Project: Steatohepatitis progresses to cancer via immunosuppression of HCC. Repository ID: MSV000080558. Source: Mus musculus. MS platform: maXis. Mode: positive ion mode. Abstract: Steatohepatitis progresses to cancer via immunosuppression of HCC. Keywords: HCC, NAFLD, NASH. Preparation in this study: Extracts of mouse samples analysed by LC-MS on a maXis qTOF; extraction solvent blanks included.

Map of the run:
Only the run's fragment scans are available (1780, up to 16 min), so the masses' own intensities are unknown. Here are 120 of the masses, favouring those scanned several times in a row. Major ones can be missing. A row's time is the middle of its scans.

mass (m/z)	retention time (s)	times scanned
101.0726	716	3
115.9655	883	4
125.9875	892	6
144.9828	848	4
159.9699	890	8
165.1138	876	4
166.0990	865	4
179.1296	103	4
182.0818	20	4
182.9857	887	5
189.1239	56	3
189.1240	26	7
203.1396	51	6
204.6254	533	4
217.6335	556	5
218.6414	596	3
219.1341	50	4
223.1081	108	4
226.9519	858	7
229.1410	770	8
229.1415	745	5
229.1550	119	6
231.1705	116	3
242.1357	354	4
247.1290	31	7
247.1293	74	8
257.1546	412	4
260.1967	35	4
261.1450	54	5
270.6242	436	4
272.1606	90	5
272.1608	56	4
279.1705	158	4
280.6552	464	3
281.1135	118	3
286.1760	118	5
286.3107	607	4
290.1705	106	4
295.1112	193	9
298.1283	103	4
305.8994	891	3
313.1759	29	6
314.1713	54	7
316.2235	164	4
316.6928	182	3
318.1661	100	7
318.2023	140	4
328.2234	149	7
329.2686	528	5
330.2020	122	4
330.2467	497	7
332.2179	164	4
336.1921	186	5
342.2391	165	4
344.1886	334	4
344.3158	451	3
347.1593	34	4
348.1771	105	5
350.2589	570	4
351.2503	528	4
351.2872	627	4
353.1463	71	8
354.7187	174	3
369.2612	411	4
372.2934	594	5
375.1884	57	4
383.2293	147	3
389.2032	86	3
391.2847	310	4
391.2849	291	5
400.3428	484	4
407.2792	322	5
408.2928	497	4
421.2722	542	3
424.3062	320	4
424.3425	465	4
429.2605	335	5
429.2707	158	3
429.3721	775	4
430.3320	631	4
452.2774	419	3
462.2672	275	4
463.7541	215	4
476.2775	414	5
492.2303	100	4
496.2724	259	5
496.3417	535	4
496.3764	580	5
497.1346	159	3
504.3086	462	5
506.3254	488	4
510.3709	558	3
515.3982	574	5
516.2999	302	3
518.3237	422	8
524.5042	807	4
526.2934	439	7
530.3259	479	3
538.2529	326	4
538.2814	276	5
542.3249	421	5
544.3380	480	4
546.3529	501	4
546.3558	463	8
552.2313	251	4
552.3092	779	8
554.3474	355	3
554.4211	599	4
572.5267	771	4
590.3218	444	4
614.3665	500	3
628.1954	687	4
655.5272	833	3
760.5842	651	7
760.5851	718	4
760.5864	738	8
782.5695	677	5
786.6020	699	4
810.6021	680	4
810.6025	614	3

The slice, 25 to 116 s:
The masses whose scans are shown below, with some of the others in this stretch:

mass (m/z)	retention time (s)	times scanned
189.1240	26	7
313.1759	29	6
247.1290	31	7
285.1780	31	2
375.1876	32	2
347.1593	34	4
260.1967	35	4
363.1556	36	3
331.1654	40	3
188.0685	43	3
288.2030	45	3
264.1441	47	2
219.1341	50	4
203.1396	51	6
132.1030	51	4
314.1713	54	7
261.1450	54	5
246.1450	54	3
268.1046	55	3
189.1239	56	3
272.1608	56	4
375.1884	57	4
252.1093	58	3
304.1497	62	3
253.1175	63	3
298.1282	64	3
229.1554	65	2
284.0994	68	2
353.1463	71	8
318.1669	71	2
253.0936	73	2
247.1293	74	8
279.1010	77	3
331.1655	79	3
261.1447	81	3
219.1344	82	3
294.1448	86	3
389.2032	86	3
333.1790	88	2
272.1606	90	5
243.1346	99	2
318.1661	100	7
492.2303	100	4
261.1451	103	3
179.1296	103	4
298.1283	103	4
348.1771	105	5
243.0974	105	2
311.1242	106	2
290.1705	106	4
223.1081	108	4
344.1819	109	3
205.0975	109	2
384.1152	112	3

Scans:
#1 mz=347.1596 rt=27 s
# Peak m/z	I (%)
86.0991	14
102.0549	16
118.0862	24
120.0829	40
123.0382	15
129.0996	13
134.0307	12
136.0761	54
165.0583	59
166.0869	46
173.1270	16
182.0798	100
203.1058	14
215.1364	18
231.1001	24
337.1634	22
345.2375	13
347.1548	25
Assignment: Best ion formula, uncertain: C18H23N2O5+.

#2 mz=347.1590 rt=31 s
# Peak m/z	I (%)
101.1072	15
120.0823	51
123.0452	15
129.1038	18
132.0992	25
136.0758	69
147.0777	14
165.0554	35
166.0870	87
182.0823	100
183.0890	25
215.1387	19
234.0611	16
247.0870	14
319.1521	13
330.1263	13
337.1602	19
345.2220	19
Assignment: C18H23N2O5+; most likely C18H22N2O5 as [M+H]+. No structure assigned. This scan alone may not settle the call.
Peak assignments:
  101.1072 C5H13N2+
  123.0452 C7H7O2+
  136.0758 C8H10NO+
  147.0777 C5H11N2O3+
  165.0554 C9H9O3+ loss of C9H14N2O2
  166.0870 C9H12NO2+ loss of C9H11NO3
  182.0823 C9H12NO3+ loss of C9H11NO2
  183.0890 C9H13NO3+•
  215.1387 C10H19N2O3+ loss of C8H4O2
  247.0870 C16H11N2O+

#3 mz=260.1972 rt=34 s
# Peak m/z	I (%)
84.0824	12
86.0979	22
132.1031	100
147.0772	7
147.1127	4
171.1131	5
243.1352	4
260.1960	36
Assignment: Tentatively H-Lys-Leu-OH, CC(C)CC(NC(=O)C(N)CCCCN)C(=O)O or a related isomer (C12H25N3O3, [M+H]+). This scan alone may not settle the call.
Peak assignments:
  132.1031 C6H14NO2+ loss of C6H12N2O
  147.0772 C5H11N2O3+ loss of C7H15N
  147.1127 C6H15N2O2+ loss of C6H11NO
  171.1131 C8H15N2O2+ loss of C4H11NO
  260.1960 precursor

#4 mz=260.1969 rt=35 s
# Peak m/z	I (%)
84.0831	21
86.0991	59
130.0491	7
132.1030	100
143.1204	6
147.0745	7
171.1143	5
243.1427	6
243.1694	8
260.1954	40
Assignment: Tentatively H-Lys-Leu-OH, CC(C)CC(NC(=O)C(N)CCCCN)C(=O)O or a related isomer (C12H25N3O3, [M+H]+). This scan alone may not settle the call.
Peak assignments:
  132.1030 C6H14NO2+ loss of C6H12N2O
  171.1143 C8H15N2O2+ loss of C4H11NO
  260.1954 precursor

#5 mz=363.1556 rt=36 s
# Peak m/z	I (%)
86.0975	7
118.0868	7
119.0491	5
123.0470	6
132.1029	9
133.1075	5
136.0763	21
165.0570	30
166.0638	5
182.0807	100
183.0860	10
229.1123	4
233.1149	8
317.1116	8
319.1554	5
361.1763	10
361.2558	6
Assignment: Ion formula C18H23N2O6+; adduct and structure open.

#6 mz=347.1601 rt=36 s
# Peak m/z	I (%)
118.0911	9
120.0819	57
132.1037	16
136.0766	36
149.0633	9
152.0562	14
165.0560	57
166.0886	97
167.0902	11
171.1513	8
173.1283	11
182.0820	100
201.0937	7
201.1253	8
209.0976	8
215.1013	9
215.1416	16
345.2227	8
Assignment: C18H23N2O5+; most likely C18H22N2O5 as [M+H]+. No structure assigned. This scan alone may not settle the call.
Peak assignments:
  120.0819 C8H10N+
  136.0766 C8H10NO+
  152.0562 C4H10NO5+ loss of C14H13N
  165.0560 C9H9O3+ loss of C9H14N2O2
  173.1283 C8H17N2O2+ loss of C10H6O3
  182.0820 C9H12NO3+ loss of C9H11NO2
  209.0976 C15H13O+ loss of C3H10N2O4

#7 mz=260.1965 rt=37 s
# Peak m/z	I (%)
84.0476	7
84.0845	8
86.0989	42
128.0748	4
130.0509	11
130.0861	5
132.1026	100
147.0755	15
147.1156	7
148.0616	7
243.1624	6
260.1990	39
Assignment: Tentatively Lysyl-Isoleucine, CCC(C)C(NC(=O)C(N)CCCCN)C(=O)O or a related isomer (C12H25N3O3, [M+H]+). This scan alone may not settle the call.
Peak assignments:
  130.0509 C5H8NO3+ loss of C7H18N2
  130.0861 C6H12NO2+ loss of C6H14N2O
  132.1026 C6H14NO2+ loss of C6H12N2O
  260.1990 precursor

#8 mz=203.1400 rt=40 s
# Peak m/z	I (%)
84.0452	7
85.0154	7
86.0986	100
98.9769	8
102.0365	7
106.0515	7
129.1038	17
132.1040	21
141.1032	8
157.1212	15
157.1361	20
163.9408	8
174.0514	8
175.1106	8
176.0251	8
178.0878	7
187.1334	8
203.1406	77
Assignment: Best ion formula, uncertain: C9H19N2O3+. Much of the strong signal is not assigned to this ion.

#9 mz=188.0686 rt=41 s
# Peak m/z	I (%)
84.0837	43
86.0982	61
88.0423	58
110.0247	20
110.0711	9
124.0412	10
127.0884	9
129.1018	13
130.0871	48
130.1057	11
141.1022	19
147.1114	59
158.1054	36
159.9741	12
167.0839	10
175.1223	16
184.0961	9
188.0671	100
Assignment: Fragments with one fitting formula: 110.0711 C5H8N3+, 110.0247 C5H4NO2+. No confident formula. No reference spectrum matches.

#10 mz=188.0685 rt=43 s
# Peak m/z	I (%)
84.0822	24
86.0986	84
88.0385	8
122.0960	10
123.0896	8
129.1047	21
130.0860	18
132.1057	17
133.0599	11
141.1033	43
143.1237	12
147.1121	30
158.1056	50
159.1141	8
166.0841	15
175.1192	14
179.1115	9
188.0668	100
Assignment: No confident formula. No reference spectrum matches.

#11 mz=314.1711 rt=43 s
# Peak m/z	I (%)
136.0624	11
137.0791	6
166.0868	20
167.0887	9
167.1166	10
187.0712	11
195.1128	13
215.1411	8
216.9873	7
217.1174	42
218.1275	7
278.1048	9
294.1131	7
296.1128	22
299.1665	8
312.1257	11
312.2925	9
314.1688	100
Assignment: Fragments with one fitting formula: 136.0624 C5H6N5+. Commonly read as 136.0624 (protonated adenine), though other structures fit. No confident formula. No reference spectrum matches.

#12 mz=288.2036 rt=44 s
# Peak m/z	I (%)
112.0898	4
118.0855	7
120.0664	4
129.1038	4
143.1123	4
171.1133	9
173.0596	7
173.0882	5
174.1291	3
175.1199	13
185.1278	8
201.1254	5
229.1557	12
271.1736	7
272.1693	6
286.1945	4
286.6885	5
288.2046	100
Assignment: Ion formula C12H26N5O3+; adduct and structure open. This scan alone may not settle the call.

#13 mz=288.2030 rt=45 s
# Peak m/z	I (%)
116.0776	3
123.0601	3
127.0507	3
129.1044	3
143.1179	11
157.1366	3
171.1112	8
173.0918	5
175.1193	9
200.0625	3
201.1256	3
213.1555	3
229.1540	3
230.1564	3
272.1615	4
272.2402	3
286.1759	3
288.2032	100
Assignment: Ion formula C12H26N5O3+; adduct and structure open. This scan alone may not settle the call.

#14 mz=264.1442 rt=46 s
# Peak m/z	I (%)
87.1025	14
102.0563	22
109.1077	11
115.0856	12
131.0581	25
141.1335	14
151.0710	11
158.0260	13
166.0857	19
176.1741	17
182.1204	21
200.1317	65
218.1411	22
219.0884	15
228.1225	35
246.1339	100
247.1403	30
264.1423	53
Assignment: Losses from the precursor: H2O to 246.1339, 2 H2O to 228.1225. No confident formula. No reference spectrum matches.

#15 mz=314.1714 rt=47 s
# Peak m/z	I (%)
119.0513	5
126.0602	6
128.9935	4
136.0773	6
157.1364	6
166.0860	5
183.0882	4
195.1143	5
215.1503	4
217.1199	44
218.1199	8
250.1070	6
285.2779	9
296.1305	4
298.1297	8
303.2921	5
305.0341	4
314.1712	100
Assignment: Tentatively Pro-Pro-Thr, CC(O)C(NC(=O)C1CCCN1C(=O)C1CCCN1)C(=O)O or a related isomer (C14H23N3O5, [M+H]+). This scan alone may not settle the call.
Peak assignments:
  128.9935 C3HN2O4+ loss of C11H23NO
  166.0860 C9H12NO2+ loss of C5H12N2O3
  195.1143 C10H15N2O2+ loss of C4H9NO3
  217.1199 C9H17N2O4+ loss of C5H7NO
  250.1070 C13H16NO4+
  314.1712 precursor

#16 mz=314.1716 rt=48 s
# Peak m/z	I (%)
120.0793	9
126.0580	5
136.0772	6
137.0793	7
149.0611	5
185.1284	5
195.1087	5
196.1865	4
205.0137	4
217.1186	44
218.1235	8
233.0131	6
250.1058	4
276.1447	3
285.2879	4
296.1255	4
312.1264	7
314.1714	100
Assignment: Tentatively Pro-Pro-Thr, CC(O)C(NC(=O)C1CCCN1C(=O)C1CCCN1)C(=O)O or a related isomer (C14H23N3O5, [M+H]+). Class: Polypeptides. This scan alone may not settle the call.
Peak assignments:
  149.0611 C9H9O2+ loss of C5H15N3O3
  185.1284 C9H17N2O2+ loss of C5H7NO3
  217.1186 C9H17N2O4+ loss of C5H7NO
  314.1714 precursor

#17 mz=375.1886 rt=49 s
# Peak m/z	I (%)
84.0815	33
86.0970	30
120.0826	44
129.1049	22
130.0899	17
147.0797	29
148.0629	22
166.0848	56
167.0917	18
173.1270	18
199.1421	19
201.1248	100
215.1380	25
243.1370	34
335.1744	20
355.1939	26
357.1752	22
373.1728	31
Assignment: Fragments with one fitting formula: 86.0970 C5H12N+, 84.0815 C5H10N+. Commonly read as 86.0970 (leucine or isoleucine immonium), 84.0815 (lysine or pipecolate immonium), though other structures fit. No confident formula. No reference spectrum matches.

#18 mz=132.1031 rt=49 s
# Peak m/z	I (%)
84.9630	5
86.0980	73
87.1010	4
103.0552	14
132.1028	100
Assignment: Losses from the precursor: CH2O2 to 86.0980. No confident formula. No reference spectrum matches.

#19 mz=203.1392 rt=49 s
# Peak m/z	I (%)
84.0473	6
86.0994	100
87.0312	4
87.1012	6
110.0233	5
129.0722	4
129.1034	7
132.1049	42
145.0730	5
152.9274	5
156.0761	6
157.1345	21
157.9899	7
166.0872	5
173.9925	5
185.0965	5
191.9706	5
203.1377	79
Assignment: Losses from the precursor: CH2O2 to 157.1345. Fragments with one fitting formula: 157.1345 C8H17N2O+, 129.1034 C6H13N2O+. No confident formula. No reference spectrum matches.

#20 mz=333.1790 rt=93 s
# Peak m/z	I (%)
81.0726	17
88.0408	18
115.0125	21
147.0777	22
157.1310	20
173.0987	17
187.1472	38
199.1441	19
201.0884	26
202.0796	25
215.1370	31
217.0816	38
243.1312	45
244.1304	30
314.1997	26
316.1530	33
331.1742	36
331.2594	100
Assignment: Best ion formula, uncertain: C16H26N2NaO4+.

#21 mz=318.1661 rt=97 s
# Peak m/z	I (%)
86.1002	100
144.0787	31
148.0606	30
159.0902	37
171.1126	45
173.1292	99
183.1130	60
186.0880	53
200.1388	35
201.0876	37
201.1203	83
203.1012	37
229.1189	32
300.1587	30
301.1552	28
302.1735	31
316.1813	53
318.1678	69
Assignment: Ion formula C13H24N3O6+; adduct and structure open. This scan alone may not settle the call.

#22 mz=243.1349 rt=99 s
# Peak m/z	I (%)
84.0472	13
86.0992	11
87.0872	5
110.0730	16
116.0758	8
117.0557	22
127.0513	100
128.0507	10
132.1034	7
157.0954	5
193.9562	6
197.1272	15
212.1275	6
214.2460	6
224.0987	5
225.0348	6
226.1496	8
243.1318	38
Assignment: C11H19N2O4+; most likely C11H18N2O4 as [M+H]+. No structure assigned. This scan alone may not settle the call.
Peak assignments:
  117.0557 C5H9O3+ loss of C6H10N2O
  127.0513 C5H7N2O2+ loss of C6H12O2
  128.0507 C9H6N+

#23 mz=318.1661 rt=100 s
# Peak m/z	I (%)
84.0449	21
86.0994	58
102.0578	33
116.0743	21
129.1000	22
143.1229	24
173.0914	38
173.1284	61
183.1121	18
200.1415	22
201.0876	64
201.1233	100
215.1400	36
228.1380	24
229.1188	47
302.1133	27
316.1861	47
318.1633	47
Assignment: Ion formula C13H24N3O6+; adduct and structure open. This scan alone may not settle the call.

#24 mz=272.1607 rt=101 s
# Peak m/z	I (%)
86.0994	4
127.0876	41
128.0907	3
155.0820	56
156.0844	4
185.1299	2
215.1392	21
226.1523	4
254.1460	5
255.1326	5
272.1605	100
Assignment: Tentatively Gly-Pro-Val, CC(C)C(NC(=O)C1CCCN1C(=O)CN)C(=O)O or a related isomer (C12H21N3O4, [M+H]+).
Peak assignments:
  127.0876 C6H11N2O+ loss of C6H11NO3
  155.0820 C7H11N2O2+ loss of C5H11NO2
  185.1299 C9H17N2O2+ loss of C3H5NO2
  215.1392 C10H19N2O3+ loss of C2H3NO
  272.1605 precursor

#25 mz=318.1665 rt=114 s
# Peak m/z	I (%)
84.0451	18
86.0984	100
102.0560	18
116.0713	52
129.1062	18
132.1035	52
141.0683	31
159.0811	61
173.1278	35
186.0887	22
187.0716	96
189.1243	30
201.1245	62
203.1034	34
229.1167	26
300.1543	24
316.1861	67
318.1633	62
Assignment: Losses from the precursor: C5H7NO3 to 189.1243. Fragments with one fitting formula: 116.0713 C5H10NO2+, 102.0560 C4H8NO2+, 84.0451 C4H6NO+. Commonly read as 84.0451 (glutamate or glutamine fragment), though other structures fit. No confident formula. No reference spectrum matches.

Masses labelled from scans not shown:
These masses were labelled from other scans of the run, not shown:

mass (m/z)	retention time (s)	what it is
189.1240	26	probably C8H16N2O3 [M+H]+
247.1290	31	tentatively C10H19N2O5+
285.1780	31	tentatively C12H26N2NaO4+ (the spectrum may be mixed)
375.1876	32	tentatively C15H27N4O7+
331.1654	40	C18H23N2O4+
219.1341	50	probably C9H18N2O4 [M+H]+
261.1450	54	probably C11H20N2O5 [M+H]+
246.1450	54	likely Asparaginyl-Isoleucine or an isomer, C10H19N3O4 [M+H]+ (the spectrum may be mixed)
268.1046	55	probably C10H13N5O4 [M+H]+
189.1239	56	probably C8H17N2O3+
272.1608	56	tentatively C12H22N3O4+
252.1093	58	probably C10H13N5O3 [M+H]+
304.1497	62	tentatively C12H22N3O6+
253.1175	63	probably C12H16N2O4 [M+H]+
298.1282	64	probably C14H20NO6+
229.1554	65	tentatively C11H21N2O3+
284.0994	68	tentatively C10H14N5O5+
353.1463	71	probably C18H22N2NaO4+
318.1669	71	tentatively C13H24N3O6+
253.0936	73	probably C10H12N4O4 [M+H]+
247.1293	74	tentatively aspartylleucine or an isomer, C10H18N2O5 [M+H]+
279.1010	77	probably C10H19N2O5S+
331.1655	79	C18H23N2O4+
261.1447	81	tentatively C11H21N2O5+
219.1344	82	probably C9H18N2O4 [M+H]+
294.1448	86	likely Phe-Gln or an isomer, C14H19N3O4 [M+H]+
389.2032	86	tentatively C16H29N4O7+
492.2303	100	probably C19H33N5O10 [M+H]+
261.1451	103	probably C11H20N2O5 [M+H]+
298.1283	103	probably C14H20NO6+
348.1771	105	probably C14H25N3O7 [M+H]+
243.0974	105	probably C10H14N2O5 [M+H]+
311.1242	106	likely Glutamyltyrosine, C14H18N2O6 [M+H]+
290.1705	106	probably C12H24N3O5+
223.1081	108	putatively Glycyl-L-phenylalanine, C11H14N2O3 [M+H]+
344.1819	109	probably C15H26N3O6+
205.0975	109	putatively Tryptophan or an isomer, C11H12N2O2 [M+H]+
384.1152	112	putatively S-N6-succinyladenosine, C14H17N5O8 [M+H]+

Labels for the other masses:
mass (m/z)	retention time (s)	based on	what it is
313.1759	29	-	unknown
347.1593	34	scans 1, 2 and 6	probably C18H22N2O5 [M+H]+
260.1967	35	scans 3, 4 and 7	tentatively H-Lys-Leu-OH or an isomer, C12H25N3O3 [M+H]+
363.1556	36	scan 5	probably C18H23N2O6+
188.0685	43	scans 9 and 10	unknown
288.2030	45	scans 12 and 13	probably C12H26N5O3+
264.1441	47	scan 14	unknown
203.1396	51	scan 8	tentatively C9H19N2O3+ (the spectrum may be mixed)
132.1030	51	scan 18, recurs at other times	unknown (perhaps background, or a peak's tail)
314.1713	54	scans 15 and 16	tentatively Pro-Pro-Thr or an isomer, C14H23N3O5 [M+H]+
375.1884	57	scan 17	unknown
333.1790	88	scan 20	tentatively C16H26N2NaO4+
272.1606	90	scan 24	tentatively Gly-Pro-Val or an isomer, C12H21N3O4 [M+H]+
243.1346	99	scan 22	probably C11H18N2O4 [M+H]+
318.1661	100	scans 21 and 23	probably C13H24N3O6+
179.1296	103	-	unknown